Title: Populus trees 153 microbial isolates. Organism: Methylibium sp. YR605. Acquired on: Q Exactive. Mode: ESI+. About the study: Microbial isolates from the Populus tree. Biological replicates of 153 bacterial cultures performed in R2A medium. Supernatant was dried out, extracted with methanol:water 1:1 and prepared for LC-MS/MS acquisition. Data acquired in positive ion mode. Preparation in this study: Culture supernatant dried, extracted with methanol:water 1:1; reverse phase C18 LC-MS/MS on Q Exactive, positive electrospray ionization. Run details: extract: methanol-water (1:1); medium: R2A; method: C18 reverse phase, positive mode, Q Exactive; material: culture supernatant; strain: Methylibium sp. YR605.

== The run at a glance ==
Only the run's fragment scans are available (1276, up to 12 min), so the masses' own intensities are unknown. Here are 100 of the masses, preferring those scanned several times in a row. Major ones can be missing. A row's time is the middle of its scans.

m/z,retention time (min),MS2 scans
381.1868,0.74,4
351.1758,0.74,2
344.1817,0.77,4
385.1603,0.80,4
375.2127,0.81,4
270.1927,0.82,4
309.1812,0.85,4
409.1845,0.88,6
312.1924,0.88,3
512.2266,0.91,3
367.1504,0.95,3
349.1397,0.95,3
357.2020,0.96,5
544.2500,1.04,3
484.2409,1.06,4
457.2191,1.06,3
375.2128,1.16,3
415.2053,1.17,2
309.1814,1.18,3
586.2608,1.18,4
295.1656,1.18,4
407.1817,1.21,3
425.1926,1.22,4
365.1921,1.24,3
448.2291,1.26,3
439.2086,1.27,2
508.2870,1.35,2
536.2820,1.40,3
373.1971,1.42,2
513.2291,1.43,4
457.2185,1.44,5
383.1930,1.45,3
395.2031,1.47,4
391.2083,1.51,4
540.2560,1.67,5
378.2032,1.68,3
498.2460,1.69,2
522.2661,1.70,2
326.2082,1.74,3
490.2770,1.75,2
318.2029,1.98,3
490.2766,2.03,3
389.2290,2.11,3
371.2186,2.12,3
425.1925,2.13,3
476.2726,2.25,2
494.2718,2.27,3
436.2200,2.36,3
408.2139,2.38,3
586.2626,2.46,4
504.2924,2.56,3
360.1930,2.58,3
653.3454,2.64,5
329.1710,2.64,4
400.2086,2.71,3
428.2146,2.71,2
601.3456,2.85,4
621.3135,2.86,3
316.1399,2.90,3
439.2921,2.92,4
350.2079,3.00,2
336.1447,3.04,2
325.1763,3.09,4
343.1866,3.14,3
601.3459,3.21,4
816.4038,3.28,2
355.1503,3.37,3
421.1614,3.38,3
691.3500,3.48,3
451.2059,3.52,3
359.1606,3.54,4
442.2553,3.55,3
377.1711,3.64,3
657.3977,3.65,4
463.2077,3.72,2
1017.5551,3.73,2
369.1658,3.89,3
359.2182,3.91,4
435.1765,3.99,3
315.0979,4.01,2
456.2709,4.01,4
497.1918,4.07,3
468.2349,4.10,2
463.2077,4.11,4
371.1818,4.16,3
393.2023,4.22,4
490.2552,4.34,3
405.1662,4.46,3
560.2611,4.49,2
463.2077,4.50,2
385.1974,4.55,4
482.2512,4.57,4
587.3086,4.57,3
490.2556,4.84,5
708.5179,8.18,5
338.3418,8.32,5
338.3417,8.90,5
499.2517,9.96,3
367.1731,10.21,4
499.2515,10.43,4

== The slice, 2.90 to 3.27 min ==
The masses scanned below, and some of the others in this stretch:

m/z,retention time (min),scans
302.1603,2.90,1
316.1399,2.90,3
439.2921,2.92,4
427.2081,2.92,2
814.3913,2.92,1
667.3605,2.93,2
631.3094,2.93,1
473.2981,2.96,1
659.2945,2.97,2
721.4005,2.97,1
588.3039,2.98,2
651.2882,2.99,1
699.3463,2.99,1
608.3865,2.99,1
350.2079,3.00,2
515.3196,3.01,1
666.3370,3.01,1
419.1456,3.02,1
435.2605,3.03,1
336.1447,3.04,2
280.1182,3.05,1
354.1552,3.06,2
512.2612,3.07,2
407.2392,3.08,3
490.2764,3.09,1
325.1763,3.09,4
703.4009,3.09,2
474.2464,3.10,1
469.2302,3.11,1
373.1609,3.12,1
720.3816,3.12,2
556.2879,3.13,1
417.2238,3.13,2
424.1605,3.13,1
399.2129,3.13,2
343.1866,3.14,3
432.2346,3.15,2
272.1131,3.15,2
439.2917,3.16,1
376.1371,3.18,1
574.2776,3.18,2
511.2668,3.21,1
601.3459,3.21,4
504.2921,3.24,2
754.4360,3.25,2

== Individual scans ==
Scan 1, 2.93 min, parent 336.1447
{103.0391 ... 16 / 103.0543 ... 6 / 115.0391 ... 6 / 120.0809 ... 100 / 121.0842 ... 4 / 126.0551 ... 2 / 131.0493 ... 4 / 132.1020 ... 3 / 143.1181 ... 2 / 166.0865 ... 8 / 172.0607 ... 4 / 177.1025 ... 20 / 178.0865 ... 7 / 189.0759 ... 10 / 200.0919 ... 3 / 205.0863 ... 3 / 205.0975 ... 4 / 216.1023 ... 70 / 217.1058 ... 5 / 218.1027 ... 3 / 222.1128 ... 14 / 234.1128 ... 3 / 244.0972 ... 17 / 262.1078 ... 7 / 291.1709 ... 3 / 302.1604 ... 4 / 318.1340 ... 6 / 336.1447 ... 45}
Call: Composition C17H22NO6+; not identified further.
Peak assignments:
- 103.0391: C4H7O3+
- 103.0543: C8H7+
- 115.0391: C5H7O3+
- 166.0865: C9H12NO2+ (loss of C8H10O4)
- 178.0865: C10H12NO2+ (loss of C7H10O4)
- 189.0759: C8H13O5+ (loss of C9H9NO)
- 216.1023: C13H14NO2+ (loss of C4H8O4)
- 222.1128: C12H16NO3+ (loss of C5H6O3)
- 244.0972: C14H14NO3+ (loss of C3H8O3)
- 262.1078: C14H16NO4+ (loss of C3H6O2)
- 318.1340: C17H20NO5+ (loss of H2O)
- 336.1447: C17H22NO6+ (precursor)

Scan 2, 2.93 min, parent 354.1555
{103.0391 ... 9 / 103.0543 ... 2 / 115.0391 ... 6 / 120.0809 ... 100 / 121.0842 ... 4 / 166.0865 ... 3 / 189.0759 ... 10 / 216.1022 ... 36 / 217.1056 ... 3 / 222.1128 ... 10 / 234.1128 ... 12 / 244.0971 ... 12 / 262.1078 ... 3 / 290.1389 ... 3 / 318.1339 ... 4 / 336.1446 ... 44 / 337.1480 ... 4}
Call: Ion C17H24NO7+, likely [M+H]+ of C17H23NO7; structure open. Likely class: Carboxylic acids and derivatives.
Peak assignments:
- 103.0391: C4H7O3+
- 115.0391: C5H7O3+
- 189.0759: C8H13O5+ (loss of C9H11NO2)
- 216.1022: C13H14NO2+ (loss of C4H10O5)
- 222.1128: C12H16NO3+ (loss of C5H8O4)
- 234.1128: C13H16NO3+ (loss of C4H8O4)
- 244.0971: C14H14NO3+
- 318.1339: C17H20NO5+ (loss of 2 H2O)
- 336.1446: C17H22NO6+ (loss of H2O)

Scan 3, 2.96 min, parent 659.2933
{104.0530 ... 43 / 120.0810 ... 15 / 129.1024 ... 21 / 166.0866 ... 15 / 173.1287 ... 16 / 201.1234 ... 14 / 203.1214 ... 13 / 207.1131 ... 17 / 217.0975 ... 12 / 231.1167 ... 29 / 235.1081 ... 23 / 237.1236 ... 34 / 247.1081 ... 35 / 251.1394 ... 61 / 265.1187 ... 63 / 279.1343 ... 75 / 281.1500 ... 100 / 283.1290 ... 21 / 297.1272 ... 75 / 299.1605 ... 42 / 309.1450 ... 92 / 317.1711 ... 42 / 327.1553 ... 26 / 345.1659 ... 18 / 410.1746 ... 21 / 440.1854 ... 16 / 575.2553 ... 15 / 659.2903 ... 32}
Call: Best ion formula, uncertain: C29H47N4O11S+.
Peak assignments:
- 104.0530: C4H10NS+
- 166.0866: C9H12NO2+
- 173.1287: C8H17N2O2+
- 201.1234: C9H17N2O3+
- 203.1214: C9H19N2OS+
- 207.1131: C11H15N2O2+
- 217.0975: C12H13N2O2+
- 235.1081: C12H15N2O3+
- 237.1236: C12H17N2O3+
- 247.1081: C13H15N2O3+
- 251.1394: C13H19N2O3+
- 265.1187: C13H17N2O4+
- 279.1343: C14H19N2O4+
- 281.1500: C14H21N2O4+
- 283.1290: C13H19N2O5+
- 299.1605: C14H23N2O5+
- 309.1450: C15H21N2O5+
- 317.1711: C14H25N2O6+
- 327.1553: C15H23N2O6+
- 345.1659: C15H25N2O7+
- 410.1746: C19H28N3O5S+
- 440.1854: C20H30N3O6S+
- 575.2553: C28H39N4O7S+
- 659.2903: C29H47N4O11S+ (precursor)

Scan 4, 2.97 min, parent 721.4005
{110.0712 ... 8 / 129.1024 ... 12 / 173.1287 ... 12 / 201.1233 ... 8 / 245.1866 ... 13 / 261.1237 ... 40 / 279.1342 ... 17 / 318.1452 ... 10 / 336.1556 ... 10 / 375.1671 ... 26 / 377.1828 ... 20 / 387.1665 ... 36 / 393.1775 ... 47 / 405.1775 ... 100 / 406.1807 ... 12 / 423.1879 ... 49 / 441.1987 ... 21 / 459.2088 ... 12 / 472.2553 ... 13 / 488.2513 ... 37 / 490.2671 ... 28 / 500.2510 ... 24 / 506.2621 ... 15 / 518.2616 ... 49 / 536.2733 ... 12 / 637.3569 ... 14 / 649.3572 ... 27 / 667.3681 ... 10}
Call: Precursor loses 3 H2O to 667.3681. By mass alone: 173.1287 C8H17N2O2+, 110.0712 C5H8N3+. No confident formula. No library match.

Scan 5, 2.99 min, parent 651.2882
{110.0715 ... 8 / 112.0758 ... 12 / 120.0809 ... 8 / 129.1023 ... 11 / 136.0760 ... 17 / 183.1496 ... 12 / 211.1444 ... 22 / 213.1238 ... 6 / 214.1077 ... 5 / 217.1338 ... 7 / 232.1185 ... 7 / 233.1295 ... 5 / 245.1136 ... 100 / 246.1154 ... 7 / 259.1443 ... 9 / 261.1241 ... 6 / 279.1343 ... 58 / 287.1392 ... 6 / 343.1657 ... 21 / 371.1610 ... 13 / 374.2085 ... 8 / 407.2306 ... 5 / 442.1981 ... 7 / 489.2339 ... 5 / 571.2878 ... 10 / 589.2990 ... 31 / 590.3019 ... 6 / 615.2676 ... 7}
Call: By mass alone: 136.0760 C8H10NO+, 112.0758 C6H10NO+, 110.0715 C5H8N3+. Possible markers: 136.0760 (tyrosine immonium). No confident formula. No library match.

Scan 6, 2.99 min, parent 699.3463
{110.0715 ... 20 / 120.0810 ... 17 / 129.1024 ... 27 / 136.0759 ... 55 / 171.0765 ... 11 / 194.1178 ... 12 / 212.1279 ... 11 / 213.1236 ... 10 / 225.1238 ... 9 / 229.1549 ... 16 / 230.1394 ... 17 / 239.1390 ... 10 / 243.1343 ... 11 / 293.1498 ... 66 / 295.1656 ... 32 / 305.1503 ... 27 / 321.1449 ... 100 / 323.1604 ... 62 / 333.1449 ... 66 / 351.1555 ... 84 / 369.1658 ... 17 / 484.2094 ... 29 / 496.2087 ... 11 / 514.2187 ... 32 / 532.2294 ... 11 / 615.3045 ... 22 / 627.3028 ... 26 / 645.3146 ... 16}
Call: Precursor loses 3 H2O to 645.3146. By mass alone: 171.0765 C7H11N2O3+, 136.0759 C8H10NO+, 110.0715 C5H8N3+. Possible markers: 136.0759 (tyrosine immonium), 110.0715 (histidine immonium). No confident formula. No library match.

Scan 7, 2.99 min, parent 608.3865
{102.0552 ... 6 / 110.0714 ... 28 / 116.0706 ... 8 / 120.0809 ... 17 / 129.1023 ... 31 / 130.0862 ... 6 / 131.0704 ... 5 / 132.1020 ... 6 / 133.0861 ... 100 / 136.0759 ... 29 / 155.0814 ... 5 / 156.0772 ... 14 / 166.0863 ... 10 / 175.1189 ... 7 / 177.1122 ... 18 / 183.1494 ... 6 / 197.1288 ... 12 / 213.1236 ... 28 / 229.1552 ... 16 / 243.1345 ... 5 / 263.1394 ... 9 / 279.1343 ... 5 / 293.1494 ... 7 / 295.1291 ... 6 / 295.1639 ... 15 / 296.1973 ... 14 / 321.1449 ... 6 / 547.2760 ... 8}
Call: Best ion formula, uncertain: C26H58NO14+. This scan alone may not settle the call.
Peak assignments:
- 131.0704: C6H11O3+
- 133.0861: C6H13O3+
- 166.0863: C9H12NO2+
- 177.1122: C8H17O4+
- 296.1973: C17H28O4+•

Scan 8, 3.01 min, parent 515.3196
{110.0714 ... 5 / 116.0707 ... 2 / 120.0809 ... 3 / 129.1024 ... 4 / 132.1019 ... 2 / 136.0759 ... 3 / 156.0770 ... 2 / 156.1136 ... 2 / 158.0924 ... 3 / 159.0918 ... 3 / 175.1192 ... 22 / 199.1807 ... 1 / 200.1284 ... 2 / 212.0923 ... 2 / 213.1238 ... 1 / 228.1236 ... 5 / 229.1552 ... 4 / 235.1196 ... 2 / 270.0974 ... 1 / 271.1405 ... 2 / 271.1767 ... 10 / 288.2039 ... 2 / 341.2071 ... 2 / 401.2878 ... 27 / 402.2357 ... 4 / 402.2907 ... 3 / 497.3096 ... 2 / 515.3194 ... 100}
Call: Ion C23H43N6O7+, likely [M+H]+ of C23H42N6O7; structure open.
Peak assignments:
- 110.0714: C5H8N3+
- 116.0707: C5H10NO2+
- 132.1019: C6H14NO2+
- 136.0759: C8H10NO+
- 156.0770: C6H10N3O2+
- 156.1136: C7H14N3O+
- 158.0924: C6H12N3O2+
- 159.0918: C10H11N2+
- 175.1192: C6H15N4O2+
- 199.1807: C11H23N2O+
- 200.1284: C10H18NO3+
- 213.1238: C10H17N2O3+
- 229.1552: C11H21N2O3+
- 235.1196: C11H15N4O2+
- 270.0974: C12H16NO6+
- 271.1405: C11H19N4O4+
- 271.1767: C12H23N4O3+
- 288.2039: C12H26N5O3+
- 341.2071: C17H29N2O5+ (loss of C6H14N4O2)
- 401.2878: C18H37N6O4+ (loss of C5H6O3)
- 402.2357: C17H32N5O6+ (loss of C6H11NO)
- 497.3096: C23H41N6O6+ (loss of H2O)
- 515.3194: C23H43N6O7+ (precursor)

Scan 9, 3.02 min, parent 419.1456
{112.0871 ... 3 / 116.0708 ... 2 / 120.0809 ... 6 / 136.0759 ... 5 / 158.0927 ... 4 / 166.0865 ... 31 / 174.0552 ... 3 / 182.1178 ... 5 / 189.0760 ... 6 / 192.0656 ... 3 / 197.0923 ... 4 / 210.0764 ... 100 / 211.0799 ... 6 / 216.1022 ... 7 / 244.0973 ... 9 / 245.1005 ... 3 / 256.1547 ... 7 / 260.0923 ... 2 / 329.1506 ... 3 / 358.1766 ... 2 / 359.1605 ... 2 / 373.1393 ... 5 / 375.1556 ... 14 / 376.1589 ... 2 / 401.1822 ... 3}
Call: Best ion formula, uncertain: C20H23N2O8+.
Peak assignments:
- 136.0759: C8H10NO+
- 166.0865: C9H12NO2+
- 182.1178: C10H16NO2+
- 189.0760: C8H13O5+
- 197.0923: C9H13N2O3+
- 210.0764: C10H12NO4+
- 216.1022: C13H14NO2+
- 244.0973: C14H14NO3+ (loss of C6H9NO5)
- 373.1393: C19H21N2O6+ (loss of CH2O2)
- 375.1556: C19H23N2O6+ (loss of CO2)

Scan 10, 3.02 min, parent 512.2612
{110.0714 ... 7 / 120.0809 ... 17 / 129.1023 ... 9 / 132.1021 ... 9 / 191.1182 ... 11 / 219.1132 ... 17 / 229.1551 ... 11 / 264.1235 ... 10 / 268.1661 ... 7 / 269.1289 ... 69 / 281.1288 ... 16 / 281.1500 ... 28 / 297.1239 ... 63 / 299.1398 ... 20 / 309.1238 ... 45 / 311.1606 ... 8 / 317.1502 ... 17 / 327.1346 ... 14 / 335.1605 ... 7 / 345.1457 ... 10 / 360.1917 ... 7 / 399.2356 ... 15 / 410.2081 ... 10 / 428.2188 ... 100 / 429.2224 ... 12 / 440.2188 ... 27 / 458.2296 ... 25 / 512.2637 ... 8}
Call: Ion C24H38N3O9+, likely [M+H]+ of C24H37N3O9; structure open. This scan alone may not settle the call.
Peak assignments:
- 110.0714: C5H8N3+
- 132.1021: C6H14NO2+
- 191.1182: C11H15N2O+
- 219.1132: C12H15N2O2+
- 229.1551: C11H21N2O3+
- 264.1235: C14H18NO4+
- 268.1661: C13H22N3O3+
- 269.1289: C16H17N2O2+
- 281.1288: C17H17N2O2+
- 281.1500: C14H21N2O4+
- 311.1606: C15H23N2O5+
- 317.1502: C17H21N2O4+ (loss of C7H17NO5)
- 335.1605: C17H23N2O5+ (loss of C7H15NO4)
- 360.1917: C19H26N3O4+ (loss of C5H12O5)
- 410.2081: C23H28N3O4+
- 428.2188: C23H30N3O5+
- 440.2188: C24H30N3O5+
- 458.2296: C24H32N3O6+ (loss of 3 H2O)
- 512.2637: C24H38N3O9+ (precursor)

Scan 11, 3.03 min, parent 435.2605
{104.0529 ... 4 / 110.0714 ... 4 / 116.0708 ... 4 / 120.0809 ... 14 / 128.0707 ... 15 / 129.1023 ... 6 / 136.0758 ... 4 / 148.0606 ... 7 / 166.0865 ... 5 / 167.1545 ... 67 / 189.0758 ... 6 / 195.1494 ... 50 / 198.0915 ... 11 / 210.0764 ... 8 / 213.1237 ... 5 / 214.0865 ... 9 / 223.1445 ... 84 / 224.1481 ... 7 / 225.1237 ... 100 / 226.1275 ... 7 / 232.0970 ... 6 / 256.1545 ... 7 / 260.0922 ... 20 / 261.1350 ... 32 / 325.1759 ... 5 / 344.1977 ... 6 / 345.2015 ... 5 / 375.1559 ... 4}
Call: Ion C22H35N4O5+, likely [M+H]+ of C22H34N4O5; structure open.
Peak assignments:
- 110.0714: C5H8N3+
- 116.0708: C5H10NO2+
- 128.0707: C6H10NO2+
- 136.0758: C8H10NO+
- 148.0606: C5H10NO4+
- 166.0865: C9H12NO2+
- 167.1545: C10H19N2+
- 189.0758: C8H13O5+
- 195.1494: C11H19N2O+
- 198.0915: C13H12NO+
- 210.0764: C10H12NO4+
- 213.1237: C10H17N2O3+
- 214.0865: C13H12NO2+
- 223.1445: C12H19N2O2+
- 225.1237: C11H17N2O3+
- 232.0970: C13H14NO3+
- 256.1545: C13H22NO4+ (loss of C9H13N3O)
- 260.0922: C14H14NO4+ (loss of C8H21N3O)
- 261.1350: C13H17N4O2+ (loss of C9H18O3)
- 325.1759: C16H25N2O5+ (loss of C6H10N2)
- 344.1977: C19H26N3O3+ (loss of C3H9NO2)

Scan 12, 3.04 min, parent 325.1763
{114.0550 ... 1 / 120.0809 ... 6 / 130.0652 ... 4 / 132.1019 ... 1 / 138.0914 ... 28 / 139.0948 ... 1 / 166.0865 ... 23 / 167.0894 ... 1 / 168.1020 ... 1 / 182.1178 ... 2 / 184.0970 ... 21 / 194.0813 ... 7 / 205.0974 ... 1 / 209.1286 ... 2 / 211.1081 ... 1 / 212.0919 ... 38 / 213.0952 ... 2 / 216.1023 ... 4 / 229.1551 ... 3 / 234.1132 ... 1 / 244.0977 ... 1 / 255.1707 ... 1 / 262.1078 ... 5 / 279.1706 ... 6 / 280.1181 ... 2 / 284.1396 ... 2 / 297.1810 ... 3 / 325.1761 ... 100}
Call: Best ion formula, uncertain: C16H25N2O5+.
Peak assignments:
- 130.0652: C9H8N+ (loss of C7H17NO5)
- 138.0914: C8H12NO+ (loss of C8H13NO4)
- 166.0865: C9H12NO2+ (loss of C7H13NO3)
- 182.1178: C10H16NO2+ (loss of C6H9NO3)
- 184.0970: C9H14NO3+ (loss of C7H11NO2)
- 194.0813: C10H12NO3+ (loss of C6H13NO2)
- 209.1286: C11H17N2O2+ (loss of C5H8O3)
- 212.0919: C10H14NO4+ (loss of C6H11NO)
- 216.1023: C13H14NO2+
- 229.1551: C11H21N2O3+ (loss of C5H4O2)
- 262.1078: C14H16NO4+
- 279.1706: C15H23N2O3+ (loss of CH2O2)
- 280.1181: C14H18NO5+ (loss of C2H7N)
- 297.1810: C15H25N2O4+ (loss of CO)
- 325.1761: C16H25N2O5+ (precursor)

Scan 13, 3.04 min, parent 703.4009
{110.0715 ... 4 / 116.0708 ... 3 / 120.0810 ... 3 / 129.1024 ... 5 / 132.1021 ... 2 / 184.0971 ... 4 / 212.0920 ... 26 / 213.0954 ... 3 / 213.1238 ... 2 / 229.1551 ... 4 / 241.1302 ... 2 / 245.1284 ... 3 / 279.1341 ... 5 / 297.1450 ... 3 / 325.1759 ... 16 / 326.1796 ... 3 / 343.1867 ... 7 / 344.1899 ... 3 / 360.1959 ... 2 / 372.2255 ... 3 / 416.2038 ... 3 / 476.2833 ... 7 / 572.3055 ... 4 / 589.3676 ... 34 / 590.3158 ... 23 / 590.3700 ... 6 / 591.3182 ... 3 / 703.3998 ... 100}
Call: By mass alone: 132.1021 C6H14NO2+, 116.0708 C5H10NO2+, 110.0715 C5H8N3+. Ranked ion formulas (unconfirmed): C33H56N6NaO9+ 0.14. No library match.

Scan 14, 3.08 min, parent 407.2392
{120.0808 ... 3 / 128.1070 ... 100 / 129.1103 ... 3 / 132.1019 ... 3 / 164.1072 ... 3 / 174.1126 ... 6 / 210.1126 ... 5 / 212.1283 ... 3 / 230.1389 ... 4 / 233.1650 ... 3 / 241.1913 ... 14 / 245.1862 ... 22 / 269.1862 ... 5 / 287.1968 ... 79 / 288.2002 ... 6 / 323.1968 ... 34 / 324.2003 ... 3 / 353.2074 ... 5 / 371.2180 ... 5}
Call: Ion C18H35N2O8+, likely [M+H]+ of C18H34N2O8; structure open.
Peak assignments:
- 128.1070: C7H14NO+
- 174.1126: C8H16NO3+
- 210.1126: C11H16NO3+
- 241.1913: C13H25N2O2+ (loss of C5H10O6)
- 245.1862: C12H25N2O3+ (loss of C6H10O5)
- 269.1862: C14H25N2O3+ (loss of C4H10O5)
- 287.1968: C14H27N2O4+ (loss of C4H8O4)
- 323.1968: C17H27N2O4+
- 353.2074: C18H29N2O5+ (loss of 3 H2O)
- 371.2180: C18H31N2O6+ (loss of 2 H2O)

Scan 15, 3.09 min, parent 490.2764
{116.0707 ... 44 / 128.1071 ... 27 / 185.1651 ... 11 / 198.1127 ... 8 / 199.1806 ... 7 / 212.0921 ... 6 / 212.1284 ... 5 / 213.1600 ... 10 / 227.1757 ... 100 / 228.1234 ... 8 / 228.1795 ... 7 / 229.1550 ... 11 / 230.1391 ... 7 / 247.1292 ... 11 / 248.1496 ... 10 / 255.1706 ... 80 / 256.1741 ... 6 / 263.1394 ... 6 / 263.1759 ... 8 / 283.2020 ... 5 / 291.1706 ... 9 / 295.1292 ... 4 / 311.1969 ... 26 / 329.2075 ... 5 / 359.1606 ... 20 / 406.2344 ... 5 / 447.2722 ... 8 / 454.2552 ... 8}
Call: Best ion formula, uncertain: C22H40N3O9+. This ion alone may not settle the call.
Peak assignments:
- 116.0707: C5H10NO2+
- 128.1071: C7H14NO+
- 185.1651: C10H21N2O+
- 198.1127: C10H16NO3+
- 199.1806: C11H23N2O+
- 212.0921: C10H14NO4+
- 212.1284: C11H18NO3+
- 213.1600: C11H21N2O2+
- 227.1757: C12H23N2O2+
- 228.1234: C11H18NO4+
- 229.1550: C11H21N2O3+
- 230.1391: C11H20NO4+
- 247.1292: C10H19N2O5+
- 248.1496: C11H22NO5+
- 255.1706: C13H23N2O3+
- 263.1394: C14H19N2O3+
- 263.1759: C15H23N2O2+
- 283.2020: C15H27N2O3+
- 311.1969: C16H27N2O4+ (loss of C6H13NO5)
- 329.2075: C16H29N2O5+ (loss of C6H11NO4)
- 359.1606: C19H23N2O5+
- 406.2344: C21H32N3O5+
- 447.2722: C21H39N2O8+ (loss of HNCO)
- 454.2552: C22H36N3O7+ (loss of 2 H2O)

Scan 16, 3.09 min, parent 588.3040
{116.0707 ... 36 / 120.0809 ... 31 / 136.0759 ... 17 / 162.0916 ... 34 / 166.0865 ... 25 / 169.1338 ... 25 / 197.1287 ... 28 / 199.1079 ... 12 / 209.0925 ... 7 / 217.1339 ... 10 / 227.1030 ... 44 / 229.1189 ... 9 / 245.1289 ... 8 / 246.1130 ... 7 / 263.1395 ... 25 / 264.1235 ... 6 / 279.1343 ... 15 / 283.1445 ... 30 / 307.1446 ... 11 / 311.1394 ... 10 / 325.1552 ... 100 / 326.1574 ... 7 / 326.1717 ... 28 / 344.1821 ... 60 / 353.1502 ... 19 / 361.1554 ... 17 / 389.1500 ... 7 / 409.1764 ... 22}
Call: Tentatively CC(C)C(NC(=O)C1CCCN1)C(=O)NC(CCC(=O)O)C(=O)N1CCCC1C(=O)NC(Cc1ccccc1)C(=O)O or a related isomer (C29H41N5O8, [M+H]+).
Peak assignments:
- 116.0707: C5H10NO2+
- 136.0759: C8H10NO+
- 162.0916: C10H12NO+
- 166.0865: C9H12NO2+
- 169.1338: C9H17N2O+
- 197.1287: C10H17N2O2+
- 199.1079: C9H15N2O3+
- 209.0925: C10H13N2O3+
- 217.1339: C13H17N2O+
- 227.1030: C10H15N2O4+
- 229.1189: C10H17N2O4+
- 245.1289: C14H17N2O2+
- 246.1130: C14H16NO3+
- 263.1395: C14H19N2O3+
- 264.1235: C14H18NO4+
- 279.1343: C14H19N2O4+
- 283.1445: C17H19N2O2+
- 307.1446: C19H19N2O2+
- 311.1394: C18H19N2O3+
- 325.1552: C19H21N2O3+
- 326.1717: C15H24N3O5+
- 344.1821: C15H26N3O6+
- 353.1502: C20H21N2O4+
- 409.1764: C23H25N2O5+ (loss of C6H17N3O3)

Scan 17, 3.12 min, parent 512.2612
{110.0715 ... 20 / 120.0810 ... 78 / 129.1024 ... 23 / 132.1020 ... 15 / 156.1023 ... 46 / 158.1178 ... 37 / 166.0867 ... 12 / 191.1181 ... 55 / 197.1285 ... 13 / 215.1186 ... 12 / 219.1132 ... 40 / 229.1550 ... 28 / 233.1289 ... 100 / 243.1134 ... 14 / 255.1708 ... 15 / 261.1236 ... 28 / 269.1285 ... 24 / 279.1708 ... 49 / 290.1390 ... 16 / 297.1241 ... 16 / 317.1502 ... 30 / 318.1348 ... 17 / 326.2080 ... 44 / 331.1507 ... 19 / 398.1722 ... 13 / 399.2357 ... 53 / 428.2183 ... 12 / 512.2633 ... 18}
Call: Ion C24H38N3O9+, likely [M+H]+ of C24H37N3O9; structure open.
Peak assignments:
- 110.0715: C5H8N3+
- 132.1020: C6H14NO2+
- 156.1023: C8H14NO2+
- 158.1178: C8H16NO2+
- 166.0867: C9H12NO2+
- 191.1181: C11H15N2O+
- 197.1285: C10H17N2O2+
- 215.1186: C13H15N2O+
- 219.1132: C12H15N2O2+
- 229.1550: C11H21N2O3+
- 233.1289: C13H17N2O2+
- 243.1134: C14H15N2O2+
- 255.1708: C13H23N2O3+
- 261.1236: C14H17N2O3+
- 269.1285: C16H17N2O2+
- 279.1708: C15H23N2O3+
- 290.1390: C16H20NO4+
- 317.1502: C17H21N2O4+ (loss of C7H17NO5)
- 318.1348: C17H20NO5+ (loss of C7H18N2O4)
- 326.2080: C16H28N3O4+ (loss of C8H10O5)
- 331.1507: C14H23N2O7+ (loss of C10H15NO2)
- 398.1722: C21H24N3O5+
- 399.2357: C19H33N3O6+•
- 428.2183: C23H30N3O5+
- 512.2633: C24H38N3O9+ (precursor)

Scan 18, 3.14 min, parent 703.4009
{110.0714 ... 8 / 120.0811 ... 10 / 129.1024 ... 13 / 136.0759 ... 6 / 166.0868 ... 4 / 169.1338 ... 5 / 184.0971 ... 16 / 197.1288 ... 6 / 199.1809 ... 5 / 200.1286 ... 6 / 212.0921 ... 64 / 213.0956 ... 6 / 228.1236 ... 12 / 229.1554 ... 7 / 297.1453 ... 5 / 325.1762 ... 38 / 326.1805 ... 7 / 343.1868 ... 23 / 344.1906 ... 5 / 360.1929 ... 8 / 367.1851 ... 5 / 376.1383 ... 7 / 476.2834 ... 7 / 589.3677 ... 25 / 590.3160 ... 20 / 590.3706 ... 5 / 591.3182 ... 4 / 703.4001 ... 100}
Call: By mass alone: 169.1338 C9H17N2O+, 166.0868 C9H12NO2+, 136.0759 C8H10NO+, 110.0714 C5H8N3+. Ranked ion formulas (unconfirmed): C33H56N6NaO9+ 0.09. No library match.

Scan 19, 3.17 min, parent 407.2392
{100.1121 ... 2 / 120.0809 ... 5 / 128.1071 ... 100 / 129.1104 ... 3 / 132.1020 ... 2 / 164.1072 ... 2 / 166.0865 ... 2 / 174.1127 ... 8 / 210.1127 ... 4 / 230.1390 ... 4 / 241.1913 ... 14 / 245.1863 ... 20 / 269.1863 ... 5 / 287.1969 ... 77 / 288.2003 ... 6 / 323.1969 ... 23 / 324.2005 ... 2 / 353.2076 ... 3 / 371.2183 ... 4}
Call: Ion C18H35N2O8+, likely [M+H]+ of C18H34N2O8; structure open.
Peak assignments:
- 128.1071: C7H14NO+
- 174.1127: C8H16NO3+
- 210.1127: C11H16NO3+
- 241.1913: C13H25N2O2+ (loss of C5H10O6)
- 245.1863: C12H25N2O3+ (loss of C6H10O5)
- 269.1863: C14H25N2O3+ (loss of C4H10O5)
- 287.1969: C14H27N2O4+ (loss of C4H8O4)
- 323.1969: C17H27N2O4+

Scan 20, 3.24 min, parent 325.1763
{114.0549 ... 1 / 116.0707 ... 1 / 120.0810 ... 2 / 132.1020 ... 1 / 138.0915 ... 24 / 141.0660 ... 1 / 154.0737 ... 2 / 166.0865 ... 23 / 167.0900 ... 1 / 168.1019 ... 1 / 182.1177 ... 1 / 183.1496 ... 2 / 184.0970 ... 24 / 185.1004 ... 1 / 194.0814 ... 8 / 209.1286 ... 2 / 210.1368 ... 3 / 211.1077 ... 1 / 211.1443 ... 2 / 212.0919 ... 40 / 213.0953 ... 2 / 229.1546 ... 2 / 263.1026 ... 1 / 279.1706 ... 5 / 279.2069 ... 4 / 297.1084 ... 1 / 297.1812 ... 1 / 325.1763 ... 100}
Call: Best ion formula, uncertain: C16H25N2O5+.
Peak assignments:
- 138.0915: C8H12NO+ (loss of C8H13NO4)
- 166.0865: C9H12NO2+ (loss of C7H13NO3)
- 183.1496: C10H19N2O+ (loss of C6H6O4)
- 184.0970: C9H14NO3+ (loss of C7H11NO2)
- 194.0814: C10H12NO3+ (loss of C6H13NO2)
- 209.1286: C11H17N2O2+ (loss of C5H8O3)
- 211.1443: C11H19N2O2+ (loss of C5H6O3)
- 212.0919: C10H14NO4+ (loss of C6H11NO)
- 229.1546: C11H21N2O3+ (loss of C5H4O2)
- 279.1706: C15H23N2O3+ (loss of CH2O2)
- 325.1763: C16H25N2O5+ (precursor)

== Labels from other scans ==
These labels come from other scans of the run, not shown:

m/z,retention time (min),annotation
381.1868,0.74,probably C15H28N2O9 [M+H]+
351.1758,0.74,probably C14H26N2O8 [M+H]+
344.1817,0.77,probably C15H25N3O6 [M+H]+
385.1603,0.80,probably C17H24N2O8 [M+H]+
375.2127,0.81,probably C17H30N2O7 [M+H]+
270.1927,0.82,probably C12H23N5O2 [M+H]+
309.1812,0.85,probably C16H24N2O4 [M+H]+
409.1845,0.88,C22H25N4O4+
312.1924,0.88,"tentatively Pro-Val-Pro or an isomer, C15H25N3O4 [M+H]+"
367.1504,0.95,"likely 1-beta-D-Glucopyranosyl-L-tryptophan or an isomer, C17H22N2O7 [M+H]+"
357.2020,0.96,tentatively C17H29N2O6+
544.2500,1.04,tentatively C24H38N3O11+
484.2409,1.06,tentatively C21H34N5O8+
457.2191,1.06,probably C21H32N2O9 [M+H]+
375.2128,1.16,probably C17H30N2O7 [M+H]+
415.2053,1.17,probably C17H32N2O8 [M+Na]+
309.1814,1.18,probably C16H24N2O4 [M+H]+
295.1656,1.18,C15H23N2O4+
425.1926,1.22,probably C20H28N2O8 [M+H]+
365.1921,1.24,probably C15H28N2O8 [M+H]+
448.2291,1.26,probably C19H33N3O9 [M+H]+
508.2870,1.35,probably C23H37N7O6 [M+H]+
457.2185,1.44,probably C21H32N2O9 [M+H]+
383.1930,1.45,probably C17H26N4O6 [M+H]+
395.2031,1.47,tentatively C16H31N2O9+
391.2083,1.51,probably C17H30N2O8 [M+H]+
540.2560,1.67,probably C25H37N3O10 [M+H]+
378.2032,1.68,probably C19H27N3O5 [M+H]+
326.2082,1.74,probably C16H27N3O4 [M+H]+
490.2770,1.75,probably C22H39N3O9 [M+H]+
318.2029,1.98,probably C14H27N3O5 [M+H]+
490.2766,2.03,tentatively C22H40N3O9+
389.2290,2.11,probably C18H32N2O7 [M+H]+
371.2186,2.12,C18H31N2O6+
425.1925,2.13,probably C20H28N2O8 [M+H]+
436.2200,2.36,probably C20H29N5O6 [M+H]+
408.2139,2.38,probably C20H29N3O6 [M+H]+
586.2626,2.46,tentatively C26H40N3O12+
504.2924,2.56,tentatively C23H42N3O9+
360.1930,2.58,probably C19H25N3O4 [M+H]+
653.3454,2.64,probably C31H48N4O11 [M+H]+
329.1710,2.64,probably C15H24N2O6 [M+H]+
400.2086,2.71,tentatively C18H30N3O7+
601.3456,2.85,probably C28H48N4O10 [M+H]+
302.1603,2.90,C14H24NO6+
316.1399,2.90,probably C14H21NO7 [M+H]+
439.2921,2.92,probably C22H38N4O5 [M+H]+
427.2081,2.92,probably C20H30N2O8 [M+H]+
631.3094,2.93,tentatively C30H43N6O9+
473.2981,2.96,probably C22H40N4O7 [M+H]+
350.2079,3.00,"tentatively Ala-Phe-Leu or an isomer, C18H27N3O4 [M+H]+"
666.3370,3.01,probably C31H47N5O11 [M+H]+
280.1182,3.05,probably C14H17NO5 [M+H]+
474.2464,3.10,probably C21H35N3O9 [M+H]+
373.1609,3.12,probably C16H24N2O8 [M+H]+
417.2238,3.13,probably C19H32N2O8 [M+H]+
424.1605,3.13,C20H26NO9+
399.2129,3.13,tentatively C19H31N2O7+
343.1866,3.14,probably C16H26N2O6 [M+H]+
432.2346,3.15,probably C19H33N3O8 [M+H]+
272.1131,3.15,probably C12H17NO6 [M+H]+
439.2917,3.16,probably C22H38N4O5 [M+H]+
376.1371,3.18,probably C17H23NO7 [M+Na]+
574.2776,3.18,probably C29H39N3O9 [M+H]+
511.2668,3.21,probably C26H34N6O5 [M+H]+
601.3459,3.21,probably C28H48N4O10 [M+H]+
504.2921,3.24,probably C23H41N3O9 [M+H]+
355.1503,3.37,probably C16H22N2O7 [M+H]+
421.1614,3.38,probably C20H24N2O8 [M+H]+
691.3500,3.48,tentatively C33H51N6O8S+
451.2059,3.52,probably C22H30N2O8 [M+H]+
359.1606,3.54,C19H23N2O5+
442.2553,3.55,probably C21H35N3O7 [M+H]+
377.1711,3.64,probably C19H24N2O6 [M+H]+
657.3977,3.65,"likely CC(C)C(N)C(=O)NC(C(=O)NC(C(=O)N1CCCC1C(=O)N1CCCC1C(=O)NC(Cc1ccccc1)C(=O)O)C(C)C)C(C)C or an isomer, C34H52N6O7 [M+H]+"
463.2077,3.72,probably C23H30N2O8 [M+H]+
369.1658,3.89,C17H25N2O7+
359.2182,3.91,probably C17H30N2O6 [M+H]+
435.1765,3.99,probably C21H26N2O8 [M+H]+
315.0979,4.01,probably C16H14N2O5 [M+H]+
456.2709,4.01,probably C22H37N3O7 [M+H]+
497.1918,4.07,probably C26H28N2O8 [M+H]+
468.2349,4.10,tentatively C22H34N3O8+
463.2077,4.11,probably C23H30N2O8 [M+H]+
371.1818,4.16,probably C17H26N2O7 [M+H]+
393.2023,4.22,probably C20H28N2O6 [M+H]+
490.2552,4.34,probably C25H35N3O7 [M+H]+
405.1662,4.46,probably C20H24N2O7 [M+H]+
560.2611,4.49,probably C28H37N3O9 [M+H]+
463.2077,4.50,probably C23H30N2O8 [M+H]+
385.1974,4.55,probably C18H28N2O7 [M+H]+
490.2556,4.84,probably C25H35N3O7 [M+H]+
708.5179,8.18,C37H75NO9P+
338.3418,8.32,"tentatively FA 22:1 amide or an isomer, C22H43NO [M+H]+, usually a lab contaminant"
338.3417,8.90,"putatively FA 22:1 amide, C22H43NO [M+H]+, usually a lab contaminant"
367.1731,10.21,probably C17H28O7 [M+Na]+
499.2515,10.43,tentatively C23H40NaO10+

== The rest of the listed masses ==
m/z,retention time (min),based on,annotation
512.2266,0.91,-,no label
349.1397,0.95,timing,probably [M+H-H2O]+ of the molecule that gives 367.1504 (likely 1-beta-D-Glucopyranosyl-L-tryptophan or an isomer)
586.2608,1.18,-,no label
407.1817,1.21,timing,probably [M+H-H2O]+ of the molecule that gives 425.1926 (C20H28N2O8)
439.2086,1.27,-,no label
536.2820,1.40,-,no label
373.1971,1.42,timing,probably [M+H-H2O]+ of the molecule that gives 391.2083 (C17H30N2O8)
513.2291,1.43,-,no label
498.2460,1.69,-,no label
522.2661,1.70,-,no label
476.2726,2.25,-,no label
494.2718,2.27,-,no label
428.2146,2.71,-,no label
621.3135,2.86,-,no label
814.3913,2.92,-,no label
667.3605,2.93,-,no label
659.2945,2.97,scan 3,tentatively C29H47N4O11S+
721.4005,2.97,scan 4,no label
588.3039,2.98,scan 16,"tentatively CC(C)C(NC(=O)C1CCCN1)C(=O)NC(CCC(=O)O)C(=O)N1CCCC1C(=O)NC(Cc1ccccc1)C(=O)O or an isomer, C29H41N5O8 [M+H]+"
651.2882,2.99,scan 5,no label
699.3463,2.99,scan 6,no label
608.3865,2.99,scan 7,tentatively C26H58NO14+
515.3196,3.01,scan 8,probably C23H42N6O7 [M+H]+
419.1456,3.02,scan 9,tentatively C20H23N2O8+
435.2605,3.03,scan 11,probably C22H34N4O5 [M+H]+
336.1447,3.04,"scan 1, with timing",probably [M+H-H2O]+ of the molecule that gives 354.1552 (C17H23NO7)
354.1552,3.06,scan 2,probably C17H23NO7 [M+H]+
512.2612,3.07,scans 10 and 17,probably C24H37N3O9 [M+H]+
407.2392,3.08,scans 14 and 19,probably C18H34N2O8 [M+H]+
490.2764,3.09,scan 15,tentatively C22H40N3O9+
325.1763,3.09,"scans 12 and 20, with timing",probably [M+H-H2O]+ of the molecule that gives 343.1866 (C16H26N2O6)
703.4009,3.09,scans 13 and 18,no label
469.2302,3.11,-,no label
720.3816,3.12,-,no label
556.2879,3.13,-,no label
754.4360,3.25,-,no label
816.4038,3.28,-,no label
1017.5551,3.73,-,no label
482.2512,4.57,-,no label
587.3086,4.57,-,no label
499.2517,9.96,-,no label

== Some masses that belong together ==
- At 0.95 min, 2 masses probably come from one molecule, likely 1-beta-D-Glucopyranosyl-L-tryptophan or an isomer (C17H22N2O7): 367.1504 [M+H]+ and 349.1397 [M+H-H2O]+.
- At 1.22 min, 2 masses probably come from one molecule, C20H28N2O8: 425.1926 [M+H]+ and 407.1817 [M+H-H2O]+.
- At 1.51 min, 2 masses probably come from one molecule, C17H30N2O8: 391.2083 [M+H]+ and 373.1971 [M+H-H2O]+.
- At 3.06 min, 2 masses probably come from one molecule, C17H23NO7: 354.1552 [M+H]+ and 336.1447 [M+H-H2O]+.
- At 3.14 min, 2 masses probably come from one molecule, C16H26N2O6: 343.1866 [M+H]+ and 325.1763 [M+H-H2O]+.